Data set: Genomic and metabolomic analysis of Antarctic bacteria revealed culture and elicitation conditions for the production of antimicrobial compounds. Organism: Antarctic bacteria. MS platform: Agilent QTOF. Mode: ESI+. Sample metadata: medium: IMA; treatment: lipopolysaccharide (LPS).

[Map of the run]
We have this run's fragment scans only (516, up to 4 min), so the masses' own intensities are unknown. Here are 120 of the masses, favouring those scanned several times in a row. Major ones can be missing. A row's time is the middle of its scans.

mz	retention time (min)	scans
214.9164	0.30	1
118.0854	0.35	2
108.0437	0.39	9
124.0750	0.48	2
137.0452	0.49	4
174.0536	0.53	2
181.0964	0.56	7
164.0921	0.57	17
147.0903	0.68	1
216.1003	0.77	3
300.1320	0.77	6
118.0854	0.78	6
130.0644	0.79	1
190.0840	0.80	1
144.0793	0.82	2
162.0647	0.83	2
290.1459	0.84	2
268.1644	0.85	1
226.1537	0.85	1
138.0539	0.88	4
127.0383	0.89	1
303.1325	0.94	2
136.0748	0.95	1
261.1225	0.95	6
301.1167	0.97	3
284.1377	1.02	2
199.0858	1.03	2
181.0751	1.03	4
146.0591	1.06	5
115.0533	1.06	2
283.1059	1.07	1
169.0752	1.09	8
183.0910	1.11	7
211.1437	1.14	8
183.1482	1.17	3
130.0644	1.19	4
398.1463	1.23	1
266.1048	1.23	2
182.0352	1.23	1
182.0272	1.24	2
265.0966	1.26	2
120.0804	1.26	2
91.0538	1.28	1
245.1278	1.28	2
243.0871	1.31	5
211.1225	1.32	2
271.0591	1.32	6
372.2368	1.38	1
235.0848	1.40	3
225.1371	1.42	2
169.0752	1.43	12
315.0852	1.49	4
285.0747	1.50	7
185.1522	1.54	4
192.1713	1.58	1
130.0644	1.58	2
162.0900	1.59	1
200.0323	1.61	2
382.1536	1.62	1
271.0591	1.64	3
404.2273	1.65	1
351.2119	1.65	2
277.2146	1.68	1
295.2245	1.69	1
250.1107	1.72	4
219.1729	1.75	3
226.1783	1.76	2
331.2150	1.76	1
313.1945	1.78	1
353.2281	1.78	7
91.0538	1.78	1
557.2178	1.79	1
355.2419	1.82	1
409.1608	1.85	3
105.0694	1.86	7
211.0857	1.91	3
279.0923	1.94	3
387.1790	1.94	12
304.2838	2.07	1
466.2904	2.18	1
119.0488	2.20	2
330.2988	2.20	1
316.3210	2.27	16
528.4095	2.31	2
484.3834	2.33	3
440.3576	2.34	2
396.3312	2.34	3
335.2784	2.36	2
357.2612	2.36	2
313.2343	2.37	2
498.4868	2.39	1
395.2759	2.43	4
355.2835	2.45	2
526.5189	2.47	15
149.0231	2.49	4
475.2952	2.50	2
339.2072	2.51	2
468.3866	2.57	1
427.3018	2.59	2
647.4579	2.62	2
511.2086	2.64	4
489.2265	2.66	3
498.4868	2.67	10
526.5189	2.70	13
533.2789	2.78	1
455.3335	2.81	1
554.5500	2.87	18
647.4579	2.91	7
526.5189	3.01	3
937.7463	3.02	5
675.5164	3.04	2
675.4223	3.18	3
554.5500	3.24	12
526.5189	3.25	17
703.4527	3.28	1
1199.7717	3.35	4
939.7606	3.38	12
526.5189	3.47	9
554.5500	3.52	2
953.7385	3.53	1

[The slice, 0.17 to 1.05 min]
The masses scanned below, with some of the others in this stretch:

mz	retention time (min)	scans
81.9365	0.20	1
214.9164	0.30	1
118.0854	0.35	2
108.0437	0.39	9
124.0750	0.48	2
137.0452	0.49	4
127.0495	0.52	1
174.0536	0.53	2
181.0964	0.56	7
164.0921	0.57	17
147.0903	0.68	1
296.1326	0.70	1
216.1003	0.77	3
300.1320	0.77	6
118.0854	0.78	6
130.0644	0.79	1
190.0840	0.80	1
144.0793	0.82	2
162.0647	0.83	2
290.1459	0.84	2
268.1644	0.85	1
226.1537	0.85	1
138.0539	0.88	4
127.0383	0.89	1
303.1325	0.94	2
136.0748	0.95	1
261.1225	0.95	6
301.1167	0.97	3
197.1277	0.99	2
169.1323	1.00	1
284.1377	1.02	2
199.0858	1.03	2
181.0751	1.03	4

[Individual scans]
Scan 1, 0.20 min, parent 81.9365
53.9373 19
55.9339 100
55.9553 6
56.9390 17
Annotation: Likely inorganic or metal-containing ion.

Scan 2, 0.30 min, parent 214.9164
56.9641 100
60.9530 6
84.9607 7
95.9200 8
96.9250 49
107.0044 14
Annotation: Likely inorganic or metal-containing ion.

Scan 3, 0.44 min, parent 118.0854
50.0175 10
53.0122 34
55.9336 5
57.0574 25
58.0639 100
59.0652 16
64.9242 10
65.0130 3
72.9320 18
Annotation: Mass differences fit C2H4O2 to 58.0639. Ion formula C5H12NO2+; adduct and structure open. This scan alone may not settle the call.

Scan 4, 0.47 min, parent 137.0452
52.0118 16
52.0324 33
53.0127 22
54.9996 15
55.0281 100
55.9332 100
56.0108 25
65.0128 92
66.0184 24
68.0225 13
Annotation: Peaks explained: 65.0128 C3HN2+, 55.0281 C2H3N2+, 53.0127 C2HN2+. Best ion formula, uncertain: C5H5N4O+.

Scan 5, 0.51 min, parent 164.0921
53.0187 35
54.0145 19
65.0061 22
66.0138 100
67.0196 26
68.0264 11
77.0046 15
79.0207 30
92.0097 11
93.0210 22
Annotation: Ion formula C7H10N5+; adduct and structure open. This scan alone may not settle the call. Some main peaks are unassigned, so the spectrum may be mixed.

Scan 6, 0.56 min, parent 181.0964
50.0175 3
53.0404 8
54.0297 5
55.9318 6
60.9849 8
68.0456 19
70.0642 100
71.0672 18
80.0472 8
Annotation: Ion formula C9H13N2O2+; adduct and structure open. This scan alone may not settle the call.

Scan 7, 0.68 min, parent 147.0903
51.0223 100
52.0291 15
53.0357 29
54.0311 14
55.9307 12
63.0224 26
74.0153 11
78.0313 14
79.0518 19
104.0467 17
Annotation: Likely formula C9H10N2 ([M+H]+, ion C9H11N2+). This scan alone may not settle the call.
Possible structures for C9H10N2 [M+H]+ (probability): Dimethylbenzimidazole, Cc1cc2nc[nH]c2cc1C, p=47%; 1,3-Dimethylpyrrolo[1,2-a]pyrazine, Cc1cn2cccc2c(C)n1, p=5%; 3,4-Dimethylpyrrolo[1,2-a]pyrazine, Cc1ncc2cccn2c1C, p=4%; not listed, p=44%

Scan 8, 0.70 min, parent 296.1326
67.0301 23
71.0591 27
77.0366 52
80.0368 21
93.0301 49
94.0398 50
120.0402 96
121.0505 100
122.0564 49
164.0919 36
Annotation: Mass differences fit C5H8O4 to 164.0919. Fragment formulas: 94.0398 C4H4N3+, 71.0591 C3H7N2+, 67.0301 C3H3N2+. Likely N6,N6-Dimethyladenosine, CN(C)c1ncnc2c1ncn2C1OC(CO)C(O)C1O (C12H17N5O4, [M+H]+).
Possible structures for C12H17N5O4 [M+H]+ (probability): N6,N6-Dimethyladenosine, CN(C)c1ncnc2c1ncn2C1OC(CO)C(O)C1O, p=73%; not listed, p=27%

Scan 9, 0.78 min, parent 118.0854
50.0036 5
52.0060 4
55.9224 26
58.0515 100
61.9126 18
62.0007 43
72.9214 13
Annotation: Best ion formula, uncertain: C5H12NO2+. Some main peaks are unassigned, so the spectrum may be mixed.

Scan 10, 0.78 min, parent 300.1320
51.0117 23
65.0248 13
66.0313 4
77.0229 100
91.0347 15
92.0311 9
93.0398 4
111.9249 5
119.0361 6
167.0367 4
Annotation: Likely formula C16H17N3O3 ([M+H]+, ion C16H18N3O3+). This scan alone may not settle the call.

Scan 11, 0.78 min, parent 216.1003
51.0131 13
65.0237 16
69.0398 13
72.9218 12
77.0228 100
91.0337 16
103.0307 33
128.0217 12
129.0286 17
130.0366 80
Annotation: Best ion formula, uncertain: C13H14NO2+. This scan alone may not settle the call. Some main peaks are unassigned, so the spectrum may be mixed.

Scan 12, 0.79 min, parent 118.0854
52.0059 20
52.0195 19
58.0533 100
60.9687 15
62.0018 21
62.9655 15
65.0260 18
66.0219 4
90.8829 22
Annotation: Best ion formula, uncertain: C5H12NO2+. Some main peaks are unassigned, so the spectrum may be mixed.

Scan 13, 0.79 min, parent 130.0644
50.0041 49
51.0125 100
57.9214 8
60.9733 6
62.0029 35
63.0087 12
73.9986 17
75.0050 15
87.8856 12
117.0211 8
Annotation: Mass differences fit C5H8 to 62.0029. Best ion formula, uncertain: C9H8N+. Possibly formed in the source. Some main peaks are unassigned, so the spectrum may be mixed.

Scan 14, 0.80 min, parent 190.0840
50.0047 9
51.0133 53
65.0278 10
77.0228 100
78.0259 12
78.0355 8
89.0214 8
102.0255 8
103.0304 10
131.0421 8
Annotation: Best ion formula, uncertain: C11H12NO2+. This scan alone may not settle the call. Some main peaks are unassigned, so the spectrum may be mixed.

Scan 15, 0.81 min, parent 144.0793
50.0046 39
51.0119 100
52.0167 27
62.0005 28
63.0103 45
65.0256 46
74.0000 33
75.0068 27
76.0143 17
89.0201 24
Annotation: Ion formula C10H10N+; adduct and structure open. This scan alone may not settle the call. Some main peaks are unassigned, so the spectrum may be mixed.

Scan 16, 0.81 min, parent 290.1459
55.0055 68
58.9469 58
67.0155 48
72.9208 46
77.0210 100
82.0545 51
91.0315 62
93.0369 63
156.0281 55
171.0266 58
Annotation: Best ion formula, uncertain: C13H21N3NaO3+. Another ion of the same compound would help confirm this. Some main peaks are unassigned, so the spectrum may be mixed.

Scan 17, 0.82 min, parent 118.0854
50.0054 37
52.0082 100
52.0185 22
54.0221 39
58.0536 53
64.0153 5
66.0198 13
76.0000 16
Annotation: Best ion formula, uncertain: C5H12NO2+. This scan alone may not settle the call. Some main peaks are unassigned, so the spectrum may be mixed.

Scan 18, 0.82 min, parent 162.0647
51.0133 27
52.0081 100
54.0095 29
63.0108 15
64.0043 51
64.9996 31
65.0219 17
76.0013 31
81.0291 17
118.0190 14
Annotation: Best ion formula, uncertain: C8H8N3O+. This scan alone may not settle the call. Some main peaks are unassigned, so the spectrum may be mixed.

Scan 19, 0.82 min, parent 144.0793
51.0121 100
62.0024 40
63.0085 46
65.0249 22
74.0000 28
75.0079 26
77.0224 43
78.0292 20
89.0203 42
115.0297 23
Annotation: Best ion formula, uncertain: C10H10N+. This scan alone may not settle the call. Some main peaks are unassigned, so the spectrum may be mixed.

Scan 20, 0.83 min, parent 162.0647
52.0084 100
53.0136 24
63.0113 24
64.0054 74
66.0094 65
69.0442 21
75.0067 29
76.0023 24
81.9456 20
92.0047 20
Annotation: Best ion formula, uncertain: C8H8N3O+. This scan alone may not settle the call. Some main peaks are unassigned, so the spectrum may be mixed.

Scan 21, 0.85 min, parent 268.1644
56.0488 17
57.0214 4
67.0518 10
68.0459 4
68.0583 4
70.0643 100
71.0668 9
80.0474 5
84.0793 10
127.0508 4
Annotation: Best ion formula, uncertain: C13H22N3O3+.

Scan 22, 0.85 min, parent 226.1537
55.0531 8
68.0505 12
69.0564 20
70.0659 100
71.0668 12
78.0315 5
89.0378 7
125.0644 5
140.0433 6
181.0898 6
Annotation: Best ion formula, uncertain: C11H20N3O2+. This spectrum alone may not be enough to confirm it.

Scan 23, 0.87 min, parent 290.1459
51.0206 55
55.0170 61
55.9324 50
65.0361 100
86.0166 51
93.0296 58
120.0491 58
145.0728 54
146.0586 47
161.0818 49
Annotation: Best ion formula, uncertain: C13H21N3NaO3+. Another ion of the same compound would help confirm this.

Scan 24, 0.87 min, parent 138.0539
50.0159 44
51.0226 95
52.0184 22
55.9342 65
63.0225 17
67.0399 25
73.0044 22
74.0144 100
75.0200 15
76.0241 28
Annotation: Mass differences fit C2H5NO2 to 63.0225. Fragments: 52.0184 C3H2N+, 51.0226 C4H3+. Best ion formula, uncertain: C7H8NO2+.

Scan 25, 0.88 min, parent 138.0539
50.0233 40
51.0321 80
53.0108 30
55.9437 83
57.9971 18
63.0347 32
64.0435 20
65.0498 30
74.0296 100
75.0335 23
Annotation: Ion formula C7H8NO2+; adduct and structure open. Some main peaks are unassigned, so the spectrum may be mixed.

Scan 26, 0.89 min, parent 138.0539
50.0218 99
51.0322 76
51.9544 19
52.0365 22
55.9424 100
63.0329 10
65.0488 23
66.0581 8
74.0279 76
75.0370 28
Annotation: Ion formula C7H8NO2+; adduct and structure open. Some main peaks are unassigned, so the spectrum may be mixed.

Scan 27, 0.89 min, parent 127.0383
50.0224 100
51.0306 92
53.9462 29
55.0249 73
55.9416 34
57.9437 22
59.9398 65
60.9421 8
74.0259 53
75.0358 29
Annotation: Best ion formula, uncertain: C6H7O3+. This scan alone may not settle the call. Some main peaks are unassigned, so the spectrum may be mixed.

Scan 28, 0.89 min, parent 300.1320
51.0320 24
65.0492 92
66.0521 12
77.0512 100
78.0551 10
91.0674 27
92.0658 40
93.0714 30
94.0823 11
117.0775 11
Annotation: Best ion formula, uncertain: C16H18N3O3+. This scan alone may not settle the call. Some main peaks are unassigned, so the spectrum may be mixed.

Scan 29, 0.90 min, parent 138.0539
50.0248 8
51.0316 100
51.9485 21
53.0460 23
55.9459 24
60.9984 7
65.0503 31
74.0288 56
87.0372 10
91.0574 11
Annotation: Ion formula C7H8NO2+; adduct and structure open. Some main peaks are unassigned, so the spectrum may be mixed.

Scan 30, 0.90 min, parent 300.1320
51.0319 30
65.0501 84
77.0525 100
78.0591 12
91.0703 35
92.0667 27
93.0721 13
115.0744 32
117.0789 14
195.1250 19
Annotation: Best ion formula, uncertain: C16H18N3O3+. This scan alone may not settle the call. Some main peaks are unassigned, so the spectrum may be mixed.

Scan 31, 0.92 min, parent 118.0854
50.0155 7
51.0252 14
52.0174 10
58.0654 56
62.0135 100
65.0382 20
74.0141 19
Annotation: Mass differences fit C2H4O2 to 58.0654. Best ion formula, uncertain: C5H12NO2+. This scan alone may not settle the call. Some main peaks are unassigned, so the spectrum may be mixed.

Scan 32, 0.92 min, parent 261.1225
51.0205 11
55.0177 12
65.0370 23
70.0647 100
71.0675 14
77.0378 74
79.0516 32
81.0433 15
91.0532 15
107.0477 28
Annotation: Likely cyclo(tyrosyl-prolyl), O=C1NC(Cc2ccc(O)cc2)C(=O)N2CCCC12 or a close isomer (C14H16N2O3, [M+H]+). Likely class: Carboxylic acids and derivatives.

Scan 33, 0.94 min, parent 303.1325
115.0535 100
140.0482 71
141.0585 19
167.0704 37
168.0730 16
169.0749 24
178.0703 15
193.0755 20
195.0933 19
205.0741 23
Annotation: Unassigned.

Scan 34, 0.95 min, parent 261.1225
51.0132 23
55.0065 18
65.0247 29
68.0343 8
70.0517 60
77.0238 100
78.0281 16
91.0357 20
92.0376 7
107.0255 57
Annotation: Likely cyclo(tyrosyl-prolyl), O=C1NC(Cc2ccc(O)cc2)C(=O)N2CCCC12 or a close isomer (C14H16N2O3, [M+H]+). Likely class: Carboxylic acids and derivatives. This scan alone may not settle the call.

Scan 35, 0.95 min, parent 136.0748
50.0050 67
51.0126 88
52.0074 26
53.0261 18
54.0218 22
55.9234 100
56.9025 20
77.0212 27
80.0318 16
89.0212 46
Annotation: Best ion formula, uncertain: C8H10NO+. This scan alone may not settle the call. Some main peaks are unassigned, so the spectrum may be mixed.

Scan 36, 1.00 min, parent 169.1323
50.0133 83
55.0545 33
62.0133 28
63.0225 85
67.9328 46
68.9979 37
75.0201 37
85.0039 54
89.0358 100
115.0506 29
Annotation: Best ion formula, uncertain: C9H17N2O+. Another ion of the same compound would help confirm this. Some main peaks are unassigned, so the spectrum may be mixed.

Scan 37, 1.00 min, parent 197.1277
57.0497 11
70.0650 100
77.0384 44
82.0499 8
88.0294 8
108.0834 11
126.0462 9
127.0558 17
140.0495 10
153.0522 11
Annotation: Likely formula C10H16N2O2 ([M+H]+, ion C10H17N2O2+).

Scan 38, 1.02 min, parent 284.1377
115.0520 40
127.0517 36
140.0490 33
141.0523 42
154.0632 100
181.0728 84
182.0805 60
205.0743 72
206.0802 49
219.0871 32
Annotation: Ion formula C16H18N3O2+; adduct and structure open. This scan alone may not settle the call. Some main peaks are unassigned, so the spectrum may be mixed.

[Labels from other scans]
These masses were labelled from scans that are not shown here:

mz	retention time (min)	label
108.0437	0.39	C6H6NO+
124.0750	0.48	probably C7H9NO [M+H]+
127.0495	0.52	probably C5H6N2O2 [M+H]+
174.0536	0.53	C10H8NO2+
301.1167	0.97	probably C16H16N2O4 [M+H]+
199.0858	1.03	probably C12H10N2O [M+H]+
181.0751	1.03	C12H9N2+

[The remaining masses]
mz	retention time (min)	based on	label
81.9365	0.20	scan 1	probably an inorganic or metal-containing ion
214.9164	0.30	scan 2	probably an inorganic or metal-containing ion
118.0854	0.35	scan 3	probably C5H12NO2+
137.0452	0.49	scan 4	tentatively C5H5N4O+
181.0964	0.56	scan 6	probably C9H13N2O2+
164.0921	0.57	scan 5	probably C7H10N5+ (the spectrum may be mixed)
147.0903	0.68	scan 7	probably C9H10N2 [M+H]+
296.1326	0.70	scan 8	likely N6,N6-Dimethyladenosine, C12H17N5O4 [M+H]+
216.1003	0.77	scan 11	tentatively C13H14NO2+ (the spectrum may be mixed)
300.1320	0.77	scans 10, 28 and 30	probably C16H17N3O3 [M+H]+
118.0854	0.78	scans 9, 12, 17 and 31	tentatively C5H12NO2+ (the spectrum may be mixed)
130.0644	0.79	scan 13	tentatively C9H8N+ (the spectrum may be mixed)
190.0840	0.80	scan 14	tentatively C11H12NO2+ (the spectrum may be mixed)
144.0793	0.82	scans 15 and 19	probably C10H10N+ (the spectrum may be mixed)
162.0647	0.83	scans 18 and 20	tentatively C8H8N3O+ (the spectrum may be mixed)
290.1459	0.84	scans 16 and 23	tentatively C13H21N3NaO3+ (the spectrum may be mixed)
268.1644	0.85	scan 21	tentatively C13H22N3O3+
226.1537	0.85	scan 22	tentatively C11H20N3O2+
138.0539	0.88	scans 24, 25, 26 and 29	tentatively C7H8NO2+
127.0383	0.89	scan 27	tentatively C6H7O3+ (the spectrum may be mixed)
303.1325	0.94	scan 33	not assigned
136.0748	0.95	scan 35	tentatively C8H10NO+ (the spectrum may be mixed)
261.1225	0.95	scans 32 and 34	likely cyclo(tyrosyl-prolyl) or an isomer, C14H16N2O3 [M+H]+
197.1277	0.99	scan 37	probably C10H16N2O2 [M+H]+
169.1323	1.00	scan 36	tentatively C9H17N2O+ (the spectrum may be mixed)
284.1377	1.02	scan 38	probably C16H18N3O2+ (the spectrum may be mixed)